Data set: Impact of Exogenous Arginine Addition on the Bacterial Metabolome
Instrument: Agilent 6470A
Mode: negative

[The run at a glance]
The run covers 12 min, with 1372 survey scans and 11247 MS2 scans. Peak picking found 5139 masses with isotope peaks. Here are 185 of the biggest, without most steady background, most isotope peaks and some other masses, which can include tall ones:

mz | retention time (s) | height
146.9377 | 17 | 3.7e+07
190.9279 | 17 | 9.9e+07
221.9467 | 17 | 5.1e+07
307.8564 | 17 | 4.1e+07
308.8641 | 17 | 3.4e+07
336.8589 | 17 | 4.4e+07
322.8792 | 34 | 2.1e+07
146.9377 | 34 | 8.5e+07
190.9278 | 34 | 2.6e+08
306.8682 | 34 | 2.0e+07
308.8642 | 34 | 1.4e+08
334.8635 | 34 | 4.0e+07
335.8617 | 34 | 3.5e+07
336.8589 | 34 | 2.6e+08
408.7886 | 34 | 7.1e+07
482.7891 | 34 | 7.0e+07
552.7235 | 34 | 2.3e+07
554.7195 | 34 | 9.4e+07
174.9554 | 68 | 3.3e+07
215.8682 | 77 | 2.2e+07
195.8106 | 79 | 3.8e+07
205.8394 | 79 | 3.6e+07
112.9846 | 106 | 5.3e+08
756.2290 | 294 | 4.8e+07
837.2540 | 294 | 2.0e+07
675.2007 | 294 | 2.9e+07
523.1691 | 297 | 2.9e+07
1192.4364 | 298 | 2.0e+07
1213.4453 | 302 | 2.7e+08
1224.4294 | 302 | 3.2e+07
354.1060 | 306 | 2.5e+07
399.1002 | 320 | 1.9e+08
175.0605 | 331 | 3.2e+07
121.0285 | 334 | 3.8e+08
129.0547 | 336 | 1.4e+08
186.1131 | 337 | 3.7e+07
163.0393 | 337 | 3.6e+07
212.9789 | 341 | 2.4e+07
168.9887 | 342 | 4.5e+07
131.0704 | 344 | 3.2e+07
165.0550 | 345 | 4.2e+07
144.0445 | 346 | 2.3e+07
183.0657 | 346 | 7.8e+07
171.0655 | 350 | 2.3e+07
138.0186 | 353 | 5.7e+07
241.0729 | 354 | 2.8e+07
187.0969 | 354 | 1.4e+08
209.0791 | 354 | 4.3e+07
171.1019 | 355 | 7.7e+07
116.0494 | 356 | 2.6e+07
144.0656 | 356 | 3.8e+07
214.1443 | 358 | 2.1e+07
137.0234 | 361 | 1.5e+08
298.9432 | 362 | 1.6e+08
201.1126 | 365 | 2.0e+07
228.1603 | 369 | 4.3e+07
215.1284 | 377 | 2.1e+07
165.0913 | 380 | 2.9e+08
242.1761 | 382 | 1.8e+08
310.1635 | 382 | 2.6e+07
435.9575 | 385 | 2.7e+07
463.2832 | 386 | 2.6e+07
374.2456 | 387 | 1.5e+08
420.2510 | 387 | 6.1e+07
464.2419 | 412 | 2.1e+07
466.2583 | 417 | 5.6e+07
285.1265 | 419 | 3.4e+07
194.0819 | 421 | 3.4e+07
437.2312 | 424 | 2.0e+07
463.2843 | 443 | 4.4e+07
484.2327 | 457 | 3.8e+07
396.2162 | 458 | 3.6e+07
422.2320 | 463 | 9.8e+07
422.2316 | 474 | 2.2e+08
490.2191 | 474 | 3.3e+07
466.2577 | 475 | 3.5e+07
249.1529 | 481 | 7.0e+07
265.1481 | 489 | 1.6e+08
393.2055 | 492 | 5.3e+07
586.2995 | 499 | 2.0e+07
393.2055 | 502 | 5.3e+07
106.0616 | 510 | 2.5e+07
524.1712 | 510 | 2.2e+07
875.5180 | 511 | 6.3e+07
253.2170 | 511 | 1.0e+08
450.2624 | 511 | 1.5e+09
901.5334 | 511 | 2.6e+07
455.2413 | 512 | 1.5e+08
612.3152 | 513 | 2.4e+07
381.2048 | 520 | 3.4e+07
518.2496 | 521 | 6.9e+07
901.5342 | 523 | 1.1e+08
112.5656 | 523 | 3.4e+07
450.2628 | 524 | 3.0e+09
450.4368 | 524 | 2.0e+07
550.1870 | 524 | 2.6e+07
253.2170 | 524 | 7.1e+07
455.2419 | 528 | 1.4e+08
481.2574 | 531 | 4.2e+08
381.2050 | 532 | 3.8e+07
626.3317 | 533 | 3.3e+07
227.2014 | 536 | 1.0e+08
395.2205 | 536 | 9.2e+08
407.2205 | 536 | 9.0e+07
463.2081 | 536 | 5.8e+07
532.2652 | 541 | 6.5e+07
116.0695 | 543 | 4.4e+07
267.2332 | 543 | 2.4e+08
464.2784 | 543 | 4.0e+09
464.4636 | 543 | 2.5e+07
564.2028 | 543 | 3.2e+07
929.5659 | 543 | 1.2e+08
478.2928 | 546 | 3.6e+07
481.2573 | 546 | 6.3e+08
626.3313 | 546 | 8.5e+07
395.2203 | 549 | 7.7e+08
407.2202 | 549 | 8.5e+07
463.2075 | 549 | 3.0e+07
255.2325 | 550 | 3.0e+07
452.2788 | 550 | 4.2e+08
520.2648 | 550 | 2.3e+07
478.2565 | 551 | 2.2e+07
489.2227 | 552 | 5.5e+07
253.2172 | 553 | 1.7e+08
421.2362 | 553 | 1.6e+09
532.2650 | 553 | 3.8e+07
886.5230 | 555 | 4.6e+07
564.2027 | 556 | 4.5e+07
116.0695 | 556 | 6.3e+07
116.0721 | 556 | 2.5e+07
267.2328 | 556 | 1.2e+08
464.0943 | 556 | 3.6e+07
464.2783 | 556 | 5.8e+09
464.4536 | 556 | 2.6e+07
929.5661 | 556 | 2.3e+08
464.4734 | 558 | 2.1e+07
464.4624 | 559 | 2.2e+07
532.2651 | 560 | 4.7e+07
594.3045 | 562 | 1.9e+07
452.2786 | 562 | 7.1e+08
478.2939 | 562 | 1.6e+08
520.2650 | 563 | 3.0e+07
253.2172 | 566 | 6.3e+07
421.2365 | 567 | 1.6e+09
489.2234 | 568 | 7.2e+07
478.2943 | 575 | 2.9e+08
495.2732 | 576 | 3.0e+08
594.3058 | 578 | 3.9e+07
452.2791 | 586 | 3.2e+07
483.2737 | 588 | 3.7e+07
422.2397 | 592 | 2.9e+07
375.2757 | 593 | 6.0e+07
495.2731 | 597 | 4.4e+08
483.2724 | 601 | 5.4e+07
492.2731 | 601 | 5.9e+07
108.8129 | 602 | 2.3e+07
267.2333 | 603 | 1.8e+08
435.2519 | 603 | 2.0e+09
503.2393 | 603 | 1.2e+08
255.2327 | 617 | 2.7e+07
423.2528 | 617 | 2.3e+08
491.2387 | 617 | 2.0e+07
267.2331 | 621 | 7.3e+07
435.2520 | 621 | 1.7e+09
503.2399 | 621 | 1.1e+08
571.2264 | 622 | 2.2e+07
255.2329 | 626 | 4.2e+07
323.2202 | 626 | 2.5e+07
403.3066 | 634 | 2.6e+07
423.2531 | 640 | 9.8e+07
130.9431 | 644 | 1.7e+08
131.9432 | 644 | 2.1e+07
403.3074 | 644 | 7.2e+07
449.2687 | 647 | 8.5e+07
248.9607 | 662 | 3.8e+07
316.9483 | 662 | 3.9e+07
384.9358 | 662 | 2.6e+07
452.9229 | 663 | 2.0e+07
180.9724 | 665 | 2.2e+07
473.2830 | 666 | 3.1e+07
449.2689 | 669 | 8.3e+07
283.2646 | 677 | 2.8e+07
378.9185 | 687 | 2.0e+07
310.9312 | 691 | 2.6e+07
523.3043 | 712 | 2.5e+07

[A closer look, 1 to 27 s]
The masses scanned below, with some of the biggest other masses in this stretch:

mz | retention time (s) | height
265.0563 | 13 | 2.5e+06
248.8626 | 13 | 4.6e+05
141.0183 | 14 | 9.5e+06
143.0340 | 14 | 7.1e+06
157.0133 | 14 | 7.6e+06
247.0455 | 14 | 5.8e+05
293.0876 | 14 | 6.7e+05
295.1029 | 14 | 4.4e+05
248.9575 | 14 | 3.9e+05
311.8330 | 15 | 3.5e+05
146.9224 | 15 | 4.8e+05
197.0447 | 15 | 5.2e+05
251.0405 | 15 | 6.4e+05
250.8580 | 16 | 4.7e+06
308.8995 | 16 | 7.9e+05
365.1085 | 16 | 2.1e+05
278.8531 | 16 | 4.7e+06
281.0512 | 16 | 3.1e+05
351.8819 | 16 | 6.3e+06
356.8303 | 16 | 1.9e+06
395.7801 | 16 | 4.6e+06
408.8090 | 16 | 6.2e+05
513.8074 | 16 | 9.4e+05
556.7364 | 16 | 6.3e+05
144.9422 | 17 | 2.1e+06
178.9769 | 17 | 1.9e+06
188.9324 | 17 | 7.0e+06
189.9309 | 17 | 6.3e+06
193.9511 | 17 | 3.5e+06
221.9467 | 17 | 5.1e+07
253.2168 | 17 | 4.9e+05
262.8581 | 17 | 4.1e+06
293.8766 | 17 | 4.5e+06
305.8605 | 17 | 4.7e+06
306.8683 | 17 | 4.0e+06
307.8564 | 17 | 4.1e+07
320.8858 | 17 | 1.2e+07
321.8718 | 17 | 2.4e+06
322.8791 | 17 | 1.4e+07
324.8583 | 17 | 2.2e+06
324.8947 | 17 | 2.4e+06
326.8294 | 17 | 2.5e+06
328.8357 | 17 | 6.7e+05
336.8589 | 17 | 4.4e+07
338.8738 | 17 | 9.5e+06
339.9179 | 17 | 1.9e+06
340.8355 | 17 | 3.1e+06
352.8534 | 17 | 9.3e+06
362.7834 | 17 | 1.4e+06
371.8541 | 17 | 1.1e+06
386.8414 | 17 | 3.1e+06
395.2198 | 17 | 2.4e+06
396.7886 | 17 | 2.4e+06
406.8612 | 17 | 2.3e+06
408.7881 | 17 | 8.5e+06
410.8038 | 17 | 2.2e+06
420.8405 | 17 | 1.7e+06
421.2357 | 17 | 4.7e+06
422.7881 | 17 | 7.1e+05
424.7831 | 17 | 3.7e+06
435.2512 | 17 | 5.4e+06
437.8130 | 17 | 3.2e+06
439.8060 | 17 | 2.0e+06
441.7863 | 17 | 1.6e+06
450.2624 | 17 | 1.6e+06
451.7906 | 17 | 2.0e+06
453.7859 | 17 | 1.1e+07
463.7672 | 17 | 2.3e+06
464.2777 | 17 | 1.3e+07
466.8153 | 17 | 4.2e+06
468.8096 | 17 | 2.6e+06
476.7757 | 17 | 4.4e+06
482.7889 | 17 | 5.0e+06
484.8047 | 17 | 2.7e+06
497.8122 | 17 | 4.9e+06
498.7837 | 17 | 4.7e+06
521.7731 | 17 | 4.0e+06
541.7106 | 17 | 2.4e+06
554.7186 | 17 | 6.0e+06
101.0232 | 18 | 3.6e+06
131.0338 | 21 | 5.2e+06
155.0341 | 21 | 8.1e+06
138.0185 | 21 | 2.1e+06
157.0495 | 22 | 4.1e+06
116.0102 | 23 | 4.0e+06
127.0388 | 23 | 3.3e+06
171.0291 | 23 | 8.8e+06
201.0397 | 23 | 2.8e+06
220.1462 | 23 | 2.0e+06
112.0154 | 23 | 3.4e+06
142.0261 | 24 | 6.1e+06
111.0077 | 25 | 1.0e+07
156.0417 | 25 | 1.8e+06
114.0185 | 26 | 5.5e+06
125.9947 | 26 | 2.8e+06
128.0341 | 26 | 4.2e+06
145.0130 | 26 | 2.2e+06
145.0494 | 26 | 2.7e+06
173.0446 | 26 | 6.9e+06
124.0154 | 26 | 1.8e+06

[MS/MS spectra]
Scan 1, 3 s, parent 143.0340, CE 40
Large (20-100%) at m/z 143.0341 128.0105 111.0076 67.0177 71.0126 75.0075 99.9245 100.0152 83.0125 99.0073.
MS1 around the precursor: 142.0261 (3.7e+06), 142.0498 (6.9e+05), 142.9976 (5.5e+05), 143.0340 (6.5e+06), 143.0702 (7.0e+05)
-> The ion is C6H7O4-. (p = 0.91).
Peak assignments: m/z 67.0177 C4H3O- (loss of C2H4O3) | m/z 71.0126 C3H3O2- (loss of C3H4O2) | m/z 75.0075 C2H3O3- (loss of C4H4O) | m/z 83.0125 C4H3O2- (loss of C2H4O2) | m/z 99.0073 C4H3O3- (loss of C2H4O) | m/z 111.0076 C5H3O3- (loss of CH4O) | m/z 128.0105 C5H4O4-• | m/z 143.0341 C6H7O4- precursor

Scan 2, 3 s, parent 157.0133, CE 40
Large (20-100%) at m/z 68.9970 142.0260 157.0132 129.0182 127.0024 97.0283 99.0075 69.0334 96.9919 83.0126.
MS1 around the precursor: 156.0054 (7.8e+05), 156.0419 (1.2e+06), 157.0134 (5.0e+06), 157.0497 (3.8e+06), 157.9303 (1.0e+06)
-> The ion is C6H5O5-. (p = 0.91).
Peak assignments: m/z 68.9970 C3HO2- (loss of C3H4O3) | m/z 69.0334 C4H5O- (loss of C2O4) | m/z 83.0126 C4H3O2- (loss of C2H2O3) | m/z 96.9919 C4HO3- (loss of C2H4O2) | m/z 99.0075 C4H3O3- (loss of C2H2O2) | m/z 127.0024 C5H3O4- (loss of CH2O) | m/z 129.0182 C5H5O4- (loss of CO) | m/z 157.0132 C6H5O5- precursor

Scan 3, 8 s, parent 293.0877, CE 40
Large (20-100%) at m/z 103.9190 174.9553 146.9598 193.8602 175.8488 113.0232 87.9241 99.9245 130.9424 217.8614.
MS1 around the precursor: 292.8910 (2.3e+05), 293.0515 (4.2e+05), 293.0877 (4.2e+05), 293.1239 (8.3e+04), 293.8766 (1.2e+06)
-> Best ion formula, uncertain: C11H17O9-. A better scan would help confirm this. Some main peaks are unassigned, so the spectrum may be mixed. The spectrum may be mixed.

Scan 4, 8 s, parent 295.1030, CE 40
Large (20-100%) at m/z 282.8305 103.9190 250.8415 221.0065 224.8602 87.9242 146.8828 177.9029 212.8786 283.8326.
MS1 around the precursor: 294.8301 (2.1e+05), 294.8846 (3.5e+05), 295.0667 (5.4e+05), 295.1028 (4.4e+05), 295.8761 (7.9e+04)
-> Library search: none. No confident formula. The spectrum may be mixed.

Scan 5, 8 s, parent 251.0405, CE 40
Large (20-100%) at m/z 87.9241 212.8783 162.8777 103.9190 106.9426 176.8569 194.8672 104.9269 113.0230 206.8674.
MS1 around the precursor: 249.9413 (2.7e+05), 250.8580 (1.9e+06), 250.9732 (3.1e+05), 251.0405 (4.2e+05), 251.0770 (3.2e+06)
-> Reads as inorganic or metal-containing ion. (p = 0.80) The spectrum may be mixed.

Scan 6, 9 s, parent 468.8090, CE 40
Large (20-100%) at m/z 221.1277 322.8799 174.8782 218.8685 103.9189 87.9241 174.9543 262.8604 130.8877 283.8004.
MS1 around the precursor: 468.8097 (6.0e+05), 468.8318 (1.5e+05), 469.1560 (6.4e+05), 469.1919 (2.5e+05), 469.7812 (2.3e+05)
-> Reads as inorganic or metal-containing ion. (p = 0.80) The spectrum may be mixed.

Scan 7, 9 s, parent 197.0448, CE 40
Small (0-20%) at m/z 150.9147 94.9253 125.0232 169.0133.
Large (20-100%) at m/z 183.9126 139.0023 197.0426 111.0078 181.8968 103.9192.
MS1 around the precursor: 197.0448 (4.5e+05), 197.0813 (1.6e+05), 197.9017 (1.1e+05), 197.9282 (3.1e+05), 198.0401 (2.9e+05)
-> Best ion formula, uncertain: C9H9O5-. The spectrum may be mixed.

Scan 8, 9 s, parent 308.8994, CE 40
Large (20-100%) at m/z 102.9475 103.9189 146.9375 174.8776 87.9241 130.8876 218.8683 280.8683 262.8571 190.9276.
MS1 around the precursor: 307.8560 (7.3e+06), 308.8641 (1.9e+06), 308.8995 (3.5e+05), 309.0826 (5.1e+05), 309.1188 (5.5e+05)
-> Reads as inorganic or metal-containing ion. (p = 0.80) The spectrum may be mixed.

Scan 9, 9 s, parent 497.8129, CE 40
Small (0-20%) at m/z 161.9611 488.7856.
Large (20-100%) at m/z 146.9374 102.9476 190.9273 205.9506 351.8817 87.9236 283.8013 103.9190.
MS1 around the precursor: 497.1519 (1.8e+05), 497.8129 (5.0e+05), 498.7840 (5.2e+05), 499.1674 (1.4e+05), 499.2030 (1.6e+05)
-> Reads as inorganic or metal-containing ion. (p = 0.80)

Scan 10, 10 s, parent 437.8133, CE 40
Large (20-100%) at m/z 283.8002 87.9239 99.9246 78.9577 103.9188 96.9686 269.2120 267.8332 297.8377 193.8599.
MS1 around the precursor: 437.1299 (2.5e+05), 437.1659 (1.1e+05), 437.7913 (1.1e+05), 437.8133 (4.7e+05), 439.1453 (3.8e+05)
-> Reads as inorganic or metal-containing ion. (p = 0.80) The spectrum may be mixed.

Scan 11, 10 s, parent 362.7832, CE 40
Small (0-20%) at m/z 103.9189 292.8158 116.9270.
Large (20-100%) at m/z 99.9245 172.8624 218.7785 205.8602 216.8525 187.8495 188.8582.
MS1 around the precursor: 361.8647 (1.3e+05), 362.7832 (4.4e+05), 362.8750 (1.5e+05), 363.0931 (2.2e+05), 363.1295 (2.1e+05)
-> Reads as inorganic or metal-containing ion. (p = 0.80) The spectrum may be mixed.

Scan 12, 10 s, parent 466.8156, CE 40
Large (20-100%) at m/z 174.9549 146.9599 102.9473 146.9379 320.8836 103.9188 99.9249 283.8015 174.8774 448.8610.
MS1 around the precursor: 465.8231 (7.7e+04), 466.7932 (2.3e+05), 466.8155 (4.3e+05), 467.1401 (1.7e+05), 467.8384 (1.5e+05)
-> Reads as inorganic or metal-containing ion. (p = 0.80) The spectrum may be mixed.

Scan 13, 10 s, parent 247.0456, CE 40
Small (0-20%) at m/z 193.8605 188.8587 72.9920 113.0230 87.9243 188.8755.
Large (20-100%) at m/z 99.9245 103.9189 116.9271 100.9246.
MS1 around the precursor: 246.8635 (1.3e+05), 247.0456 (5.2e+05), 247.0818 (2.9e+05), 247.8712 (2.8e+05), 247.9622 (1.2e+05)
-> Reads as inorganic or metal-containing ion. (p = 0.80) The spectrum may be mixed.

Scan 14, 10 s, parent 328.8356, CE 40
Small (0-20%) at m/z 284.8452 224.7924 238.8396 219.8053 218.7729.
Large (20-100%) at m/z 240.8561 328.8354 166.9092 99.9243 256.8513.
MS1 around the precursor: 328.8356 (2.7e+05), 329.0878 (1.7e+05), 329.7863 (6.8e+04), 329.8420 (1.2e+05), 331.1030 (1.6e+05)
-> Reads as inorganic or metal-containing ion. (p = 0.65)

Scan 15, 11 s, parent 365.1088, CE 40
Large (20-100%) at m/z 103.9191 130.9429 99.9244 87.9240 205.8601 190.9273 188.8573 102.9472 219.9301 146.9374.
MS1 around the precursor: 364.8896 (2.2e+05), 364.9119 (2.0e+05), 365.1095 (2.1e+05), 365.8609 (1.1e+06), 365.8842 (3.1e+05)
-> Reads as iron adduct ion (FeC9H26N4O6Na-). (p = 0.53) The spectrum may be mixed.

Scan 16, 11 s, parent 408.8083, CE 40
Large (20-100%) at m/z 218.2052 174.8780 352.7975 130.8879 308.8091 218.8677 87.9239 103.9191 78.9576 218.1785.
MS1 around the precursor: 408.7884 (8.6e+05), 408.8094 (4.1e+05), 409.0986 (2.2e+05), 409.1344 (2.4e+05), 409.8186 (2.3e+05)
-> Reads as inorganic or metal-containing ion. (p = 0.80) The spectrum may be mixed.

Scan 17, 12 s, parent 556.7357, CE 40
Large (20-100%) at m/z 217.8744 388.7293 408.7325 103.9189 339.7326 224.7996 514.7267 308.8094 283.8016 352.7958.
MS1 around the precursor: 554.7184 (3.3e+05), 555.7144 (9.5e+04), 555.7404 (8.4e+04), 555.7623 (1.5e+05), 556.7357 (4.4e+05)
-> Reads as inorganic or metal-containing ion. (p = 0.65)

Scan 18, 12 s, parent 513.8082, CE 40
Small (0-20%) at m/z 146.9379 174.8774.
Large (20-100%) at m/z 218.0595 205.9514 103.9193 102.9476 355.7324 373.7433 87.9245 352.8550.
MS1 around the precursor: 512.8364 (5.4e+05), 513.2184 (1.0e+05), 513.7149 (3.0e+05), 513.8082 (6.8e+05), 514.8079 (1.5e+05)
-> Reads as inorganic or metal-containing ion. (p = 0.80)

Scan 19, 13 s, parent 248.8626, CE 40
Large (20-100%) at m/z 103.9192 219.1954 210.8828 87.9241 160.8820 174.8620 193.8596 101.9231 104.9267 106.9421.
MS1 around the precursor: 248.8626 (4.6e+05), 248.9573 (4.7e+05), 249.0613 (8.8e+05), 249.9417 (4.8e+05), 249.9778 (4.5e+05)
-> Reads as inorganic or metal-containing ion. (p = 0.80) The spectrum may be mixed.

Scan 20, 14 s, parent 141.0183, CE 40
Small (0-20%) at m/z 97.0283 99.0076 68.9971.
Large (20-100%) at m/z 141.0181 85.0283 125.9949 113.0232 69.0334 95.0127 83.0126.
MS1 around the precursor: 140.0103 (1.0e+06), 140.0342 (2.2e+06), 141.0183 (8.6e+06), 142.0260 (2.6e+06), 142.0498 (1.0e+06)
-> The ion is C6H5O4-. (p = 1.00).
Peak assignments: m/z 68.9971 C3HO2- (loss of C3H4O2) | m/z 69.0334 C4H5O- (loss of C2O3) | m/z 83.0126 C4H3O2- (loss of C2H2O2) | m/z 85.0283 C4H5O2- (loss of C2O2) | m/z 95.0127 C5H3O2- (loss of CH2O2) | m/z 97.0283 C5H5O2- (loss of CO2) | m/z 99.0076 C4H3O3- (loss of C2H2O) | m/z 113.0232 C5H5O3- (loss of CO) | m/z 141.0181 C6H5O4- precursor

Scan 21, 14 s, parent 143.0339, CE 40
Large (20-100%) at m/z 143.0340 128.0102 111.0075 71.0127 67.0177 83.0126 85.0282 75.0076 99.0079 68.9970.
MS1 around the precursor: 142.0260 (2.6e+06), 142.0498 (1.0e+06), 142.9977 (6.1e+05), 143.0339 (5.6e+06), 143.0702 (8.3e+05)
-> The ion is C6H7O4-. (p = 0.91).
Peak assignments: m/z 67.0177 C4H3O- (loss of C2H4O3) | m/z 68.9970 C3HO2- (loss of C3H6O2) | m/z 71.0127 C3H3O2- (loss of C3H4O2) | m/z 75.0076 C2H3O3- (loss of C4H4O) | m/z 83.0126 C4H3O2- (loss of C2H4O2) | m/z 85.0282 C4H5O2- (loss of C2H2O2) | m/z 99.0079 C4H3O3- (loss of C2H4O) | m/z 111.0075 C5H3O3- (loss of CH4O) | m/z 128.0102 C5H4O4-• | m/z 143.0340 C6H7O4- precursor

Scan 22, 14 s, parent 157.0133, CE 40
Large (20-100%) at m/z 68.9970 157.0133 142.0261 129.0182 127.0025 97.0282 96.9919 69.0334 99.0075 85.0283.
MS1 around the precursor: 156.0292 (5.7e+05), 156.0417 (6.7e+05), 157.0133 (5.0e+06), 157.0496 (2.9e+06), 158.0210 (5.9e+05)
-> The ion is C6H5O5-. (p = 0.91).
Peak assignments: m/z 68.9970 C3HO2- (loss of C3H4O3) | m/z 69.0334 C4H5O- (loss of C2O4) | m/z 85.0283 C4H5O2- (loss of C2O3) | m/z 96.9919 C4HO3- (loss of C2H4O2) | m/z 99.0075 C4H3O3- (loss of C2H2O2) | m/z 127.0025 C5H3O4- (loss of CH2O) | m/z 129.0182 C5H5O4- (loss of CO) | m/z 157.0133 C6H5O5- precursor

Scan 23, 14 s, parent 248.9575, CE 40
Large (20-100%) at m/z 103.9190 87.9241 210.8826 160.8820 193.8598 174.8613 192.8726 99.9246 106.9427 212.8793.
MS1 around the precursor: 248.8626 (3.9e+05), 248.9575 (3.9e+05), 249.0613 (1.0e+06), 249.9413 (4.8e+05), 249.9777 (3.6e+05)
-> Reads as inorganic or metal-containing ion. (p = 0.80) The spectrum may be mixed.

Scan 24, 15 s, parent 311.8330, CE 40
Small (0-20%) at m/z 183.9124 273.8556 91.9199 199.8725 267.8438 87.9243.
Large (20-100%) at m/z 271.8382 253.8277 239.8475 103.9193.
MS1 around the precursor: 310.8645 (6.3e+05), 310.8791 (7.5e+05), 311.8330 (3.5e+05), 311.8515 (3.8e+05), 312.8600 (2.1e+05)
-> Reads as inorganic or metal-containing ion. (p = 0.80) The spectrum may be mixed.

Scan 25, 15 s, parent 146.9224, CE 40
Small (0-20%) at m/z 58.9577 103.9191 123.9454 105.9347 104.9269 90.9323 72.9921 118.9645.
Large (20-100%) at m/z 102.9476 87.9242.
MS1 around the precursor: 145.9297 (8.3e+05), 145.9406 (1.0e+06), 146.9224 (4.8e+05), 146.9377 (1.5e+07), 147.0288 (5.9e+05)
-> Reads as inorganic or metal-containing ion. (p = 0.80) The spectrum may be mixed.

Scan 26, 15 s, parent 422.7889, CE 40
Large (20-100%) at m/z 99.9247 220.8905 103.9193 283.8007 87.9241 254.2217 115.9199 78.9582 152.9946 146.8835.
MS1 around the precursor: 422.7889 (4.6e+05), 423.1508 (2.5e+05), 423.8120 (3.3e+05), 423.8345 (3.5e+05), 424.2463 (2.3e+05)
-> Reads as inorganic or metal-containing ion. (p = 0.65) The spectrum may be mixed.

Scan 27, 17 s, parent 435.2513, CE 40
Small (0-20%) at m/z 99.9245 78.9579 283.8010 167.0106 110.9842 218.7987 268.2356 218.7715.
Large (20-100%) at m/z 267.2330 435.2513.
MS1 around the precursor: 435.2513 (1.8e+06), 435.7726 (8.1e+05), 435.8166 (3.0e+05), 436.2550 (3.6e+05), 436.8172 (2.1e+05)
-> Ion C21H40O7P-, likely [M-H]- of C21H41O7P; structure open.

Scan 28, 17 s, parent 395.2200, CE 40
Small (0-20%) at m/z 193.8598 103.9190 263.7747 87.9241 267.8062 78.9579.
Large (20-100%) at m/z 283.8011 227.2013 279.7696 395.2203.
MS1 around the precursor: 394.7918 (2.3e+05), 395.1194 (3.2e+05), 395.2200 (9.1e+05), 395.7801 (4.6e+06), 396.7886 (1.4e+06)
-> Ion C18H36O7P-, likely [M-H]- of C18H37O7P; structure open. Some main peaks are unassigned, so the spectrum may be mixed. The spectrum may be mixed.

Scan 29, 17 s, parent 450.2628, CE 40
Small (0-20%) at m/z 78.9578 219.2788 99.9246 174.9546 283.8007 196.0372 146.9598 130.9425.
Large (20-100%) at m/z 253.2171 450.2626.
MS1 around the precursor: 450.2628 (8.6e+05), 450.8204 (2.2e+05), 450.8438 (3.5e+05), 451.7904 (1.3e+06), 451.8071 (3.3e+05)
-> Ion C21H41NO7P-, likely [M-H]- of C21H42NO7P; structure open. (p = 0.98). Likely class: Glycerophospholipids.
Peak assignments: m/z 78.9578 O3P- | m/z 196.0372 C5H11NO5P- | m/z 253.2171 C16H29O2- | m/z 450.2626 C21H41NO7P- precursor

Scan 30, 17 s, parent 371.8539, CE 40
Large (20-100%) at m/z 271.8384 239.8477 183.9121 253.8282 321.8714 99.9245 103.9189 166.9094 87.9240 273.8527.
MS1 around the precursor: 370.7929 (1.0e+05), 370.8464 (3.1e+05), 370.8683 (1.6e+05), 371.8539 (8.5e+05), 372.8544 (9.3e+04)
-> Reads as inorganic or metal-containing ion. (p = 0.80)

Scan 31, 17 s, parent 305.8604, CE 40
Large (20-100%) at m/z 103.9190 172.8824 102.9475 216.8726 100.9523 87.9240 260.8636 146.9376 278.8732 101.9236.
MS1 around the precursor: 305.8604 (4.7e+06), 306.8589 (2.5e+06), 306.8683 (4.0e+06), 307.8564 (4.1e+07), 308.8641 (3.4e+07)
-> Reads as inorganic or metal-containing ion. (p = 0.65)

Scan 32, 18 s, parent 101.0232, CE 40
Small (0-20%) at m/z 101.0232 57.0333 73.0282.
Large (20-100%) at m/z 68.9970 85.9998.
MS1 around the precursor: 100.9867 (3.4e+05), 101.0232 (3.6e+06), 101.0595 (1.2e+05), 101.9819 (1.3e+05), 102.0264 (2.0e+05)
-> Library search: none. No confident formula. Precursor loses CH4O to 68.9970.

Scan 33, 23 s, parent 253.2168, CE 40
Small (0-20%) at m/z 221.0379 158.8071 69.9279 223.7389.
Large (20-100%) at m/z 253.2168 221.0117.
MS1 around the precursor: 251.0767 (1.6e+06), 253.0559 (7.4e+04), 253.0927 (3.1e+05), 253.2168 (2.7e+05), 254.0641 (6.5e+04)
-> Best ion formula, uncertain: C16H29O2-. A better scan would help confirm this. The spectrum may be mixed.

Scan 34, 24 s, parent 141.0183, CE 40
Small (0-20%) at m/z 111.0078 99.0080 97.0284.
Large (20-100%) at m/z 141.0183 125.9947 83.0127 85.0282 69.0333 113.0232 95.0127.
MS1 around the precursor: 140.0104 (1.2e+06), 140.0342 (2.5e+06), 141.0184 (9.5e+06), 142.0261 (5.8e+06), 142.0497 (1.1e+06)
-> The ion is C6H5O4-. (p = 1.00).
Peak assignments: m/z 69.0333 C4H5O- (loss of C2O3) | m/z 83.0127 C4H3O2- (loss of C2H2O2) | m/z 85.0282 C4H5O2- (loss of C2O2) | m/z 95.0127 C5H3O2- (loss of CH2O2) | m/z 97.0284 C5H5O2- (loss of CO2) | m/z 99.0080 C4H3O3- (loss of C2H2O) | m/z 111.0078 C5H3O3- (loss of CH2O) | m/z 113.0232 C5H5O3- (loss of CO) | m/z 141.0183 C6H5O4- precursor

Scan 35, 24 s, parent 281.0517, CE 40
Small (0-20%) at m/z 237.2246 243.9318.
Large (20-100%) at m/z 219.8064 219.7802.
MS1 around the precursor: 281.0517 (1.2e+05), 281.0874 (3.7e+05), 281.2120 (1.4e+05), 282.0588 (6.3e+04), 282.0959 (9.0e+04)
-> Reads as inorganic or metal-containing ion. (p = 0.65) The spectrum may be mixed.

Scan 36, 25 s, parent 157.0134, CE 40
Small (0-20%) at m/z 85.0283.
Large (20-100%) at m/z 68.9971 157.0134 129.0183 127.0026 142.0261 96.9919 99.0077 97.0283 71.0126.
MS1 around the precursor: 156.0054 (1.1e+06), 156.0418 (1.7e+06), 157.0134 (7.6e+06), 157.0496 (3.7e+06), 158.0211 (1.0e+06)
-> The ion is C6H5O5-. (p = 0.91).
Peak assignments: m/z 68.9971 C3HO2- (loss of C3H4O3) | m/z 71.0126 C3H3O2- (loss of C3H2O3) | m/z 85.0283 C4H5O2- (loss of C2O3) | m/z 96.9919 C4HO3- (loss of C2H4O2) | m/z 99.0077 C4H3O3- (loss of C2H2O2) | m/z 127.0026 C5H3O4- (loss of CH2O) | m/z 129.0183 C5H5O4- (loss of CO) | m/z 157.0134 C6H5O5- precursor

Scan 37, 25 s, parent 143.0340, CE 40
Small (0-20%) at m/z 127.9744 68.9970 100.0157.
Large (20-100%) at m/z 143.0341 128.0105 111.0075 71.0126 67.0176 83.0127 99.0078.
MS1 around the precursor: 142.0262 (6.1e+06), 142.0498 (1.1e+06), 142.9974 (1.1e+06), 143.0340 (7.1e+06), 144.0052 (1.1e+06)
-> The ion is C6H7O4-. (p = 0.91).
Peak assignments: m/z 67.0176 C4H3O- (loss of C2H4O3) | m/z 68.9970 C3HO2- (loss of C3H6O2) | m/z 71.0126 C3H3O2- (loss of C3H4O2) | m/z 83.0127 C4H3O2- (loss of C2H4O2) | m/z 99.0078 C4H3O3- (loss of C2H4O) | m/z 111.0075 C5H3O3- (loss of CH4O) | m/z 128.0105 C5H4O4-• | m/z 143.0341 C6H7O4- precursor

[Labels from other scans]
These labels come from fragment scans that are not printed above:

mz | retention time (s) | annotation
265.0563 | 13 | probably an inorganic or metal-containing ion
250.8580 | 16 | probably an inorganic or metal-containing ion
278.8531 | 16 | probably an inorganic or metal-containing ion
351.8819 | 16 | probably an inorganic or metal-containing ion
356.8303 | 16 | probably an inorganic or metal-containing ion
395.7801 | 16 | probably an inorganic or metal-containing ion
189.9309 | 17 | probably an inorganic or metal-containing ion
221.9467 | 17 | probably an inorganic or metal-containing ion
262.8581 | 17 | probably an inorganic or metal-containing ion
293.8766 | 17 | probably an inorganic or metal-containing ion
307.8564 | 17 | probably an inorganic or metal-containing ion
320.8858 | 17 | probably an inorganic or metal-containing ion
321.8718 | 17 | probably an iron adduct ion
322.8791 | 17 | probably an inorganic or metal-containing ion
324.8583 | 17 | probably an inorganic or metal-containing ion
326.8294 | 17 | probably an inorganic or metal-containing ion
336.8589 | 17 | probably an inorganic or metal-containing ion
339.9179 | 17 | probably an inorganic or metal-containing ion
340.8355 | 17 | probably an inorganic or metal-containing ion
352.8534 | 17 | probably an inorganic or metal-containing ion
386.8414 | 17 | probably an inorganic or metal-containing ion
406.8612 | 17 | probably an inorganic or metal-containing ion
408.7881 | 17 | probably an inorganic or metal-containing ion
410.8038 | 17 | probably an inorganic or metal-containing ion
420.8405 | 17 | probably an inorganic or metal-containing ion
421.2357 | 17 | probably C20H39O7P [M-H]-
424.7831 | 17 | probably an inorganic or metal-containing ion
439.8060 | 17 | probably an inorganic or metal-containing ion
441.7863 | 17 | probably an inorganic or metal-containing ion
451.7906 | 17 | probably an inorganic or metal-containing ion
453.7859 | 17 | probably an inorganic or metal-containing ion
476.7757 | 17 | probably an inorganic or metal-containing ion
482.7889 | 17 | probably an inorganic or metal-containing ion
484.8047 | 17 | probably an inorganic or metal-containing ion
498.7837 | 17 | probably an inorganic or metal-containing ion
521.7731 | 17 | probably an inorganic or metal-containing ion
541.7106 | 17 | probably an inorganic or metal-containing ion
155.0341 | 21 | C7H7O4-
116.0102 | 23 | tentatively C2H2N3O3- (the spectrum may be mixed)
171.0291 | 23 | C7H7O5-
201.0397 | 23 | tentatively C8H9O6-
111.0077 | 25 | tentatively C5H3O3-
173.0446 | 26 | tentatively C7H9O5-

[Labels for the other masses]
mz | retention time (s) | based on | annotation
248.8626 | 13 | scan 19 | probably an inorganic or metal-containing ion
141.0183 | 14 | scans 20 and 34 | C6H5O4-
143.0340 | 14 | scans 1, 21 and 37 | C6H7O4-
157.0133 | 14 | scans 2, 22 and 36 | C6H5O5-
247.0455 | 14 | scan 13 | probably an inorganic or metal-containing ion
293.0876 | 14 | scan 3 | tentatively C11H17O9- (the spectrum may be mixed)
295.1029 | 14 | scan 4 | no label
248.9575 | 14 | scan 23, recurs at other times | probably an inorganic or metal-containing ion (perhaps background, or a peak's tail)
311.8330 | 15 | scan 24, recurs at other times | probably an inorganic or metal-containing ion (perhaps background, or a peak's tail)
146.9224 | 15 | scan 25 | probably an inorganic or metal-containing ion
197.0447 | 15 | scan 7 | tentatively C9H9O5- (the spectrum may be mixed)
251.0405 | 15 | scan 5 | probably an inorganic or metal-containing ion
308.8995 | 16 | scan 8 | probably an inorganic or metal-containing ion
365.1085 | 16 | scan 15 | probably an iron adduct ion
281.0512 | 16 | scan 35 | probably an inorganic or metal-containing ion
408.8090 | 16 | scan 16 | probably an inorganic or metal-containing ion
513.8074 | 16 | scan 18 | probably an inorganic or metal-containing ion
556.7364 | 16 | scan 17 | probably an inorganic or metal-containing ion
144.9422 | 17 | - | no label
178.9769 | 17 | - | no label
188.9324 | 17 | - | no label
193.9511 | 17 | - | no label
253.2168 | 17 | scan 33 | tentatively C16H29O2- (the spectrum may be mixed)
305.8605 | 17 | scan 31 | probably an inorganic or metal-containing ion
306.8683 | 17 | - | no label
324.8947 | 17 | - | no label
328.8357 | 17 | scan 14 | probably an inorganic or metal-containing ion
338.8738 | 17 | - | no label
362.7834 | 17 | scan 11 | probably an inorganic or metal-containing ion
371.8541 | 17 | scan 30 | probably an inorganic or metal-containing ion
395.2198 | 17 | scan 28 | probably C18H37O7P [M-H]- (the spectrum may be mixed)
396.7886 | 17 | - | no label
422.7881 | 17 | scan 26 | probably an inorganic or metal-containing ion
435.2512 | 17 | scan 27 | probably C21H41O7P [M-H]-
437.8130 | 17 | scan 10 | probably an inorganic or metal-containing ion
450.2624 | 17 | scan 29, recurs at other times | probably C21H42NO7P [M-H]- (perhaps background, or a peak's tail)
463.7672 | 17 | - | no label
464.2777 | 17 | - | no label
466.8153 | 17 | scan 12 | probably an inorganic or metal-containing ion
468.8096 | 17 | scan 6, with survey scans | probably an isotope peak of 466.8153
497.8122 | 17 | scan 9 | probably an inorganic or metal-containing ion
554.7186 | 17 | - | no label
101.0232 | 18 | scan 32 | no label
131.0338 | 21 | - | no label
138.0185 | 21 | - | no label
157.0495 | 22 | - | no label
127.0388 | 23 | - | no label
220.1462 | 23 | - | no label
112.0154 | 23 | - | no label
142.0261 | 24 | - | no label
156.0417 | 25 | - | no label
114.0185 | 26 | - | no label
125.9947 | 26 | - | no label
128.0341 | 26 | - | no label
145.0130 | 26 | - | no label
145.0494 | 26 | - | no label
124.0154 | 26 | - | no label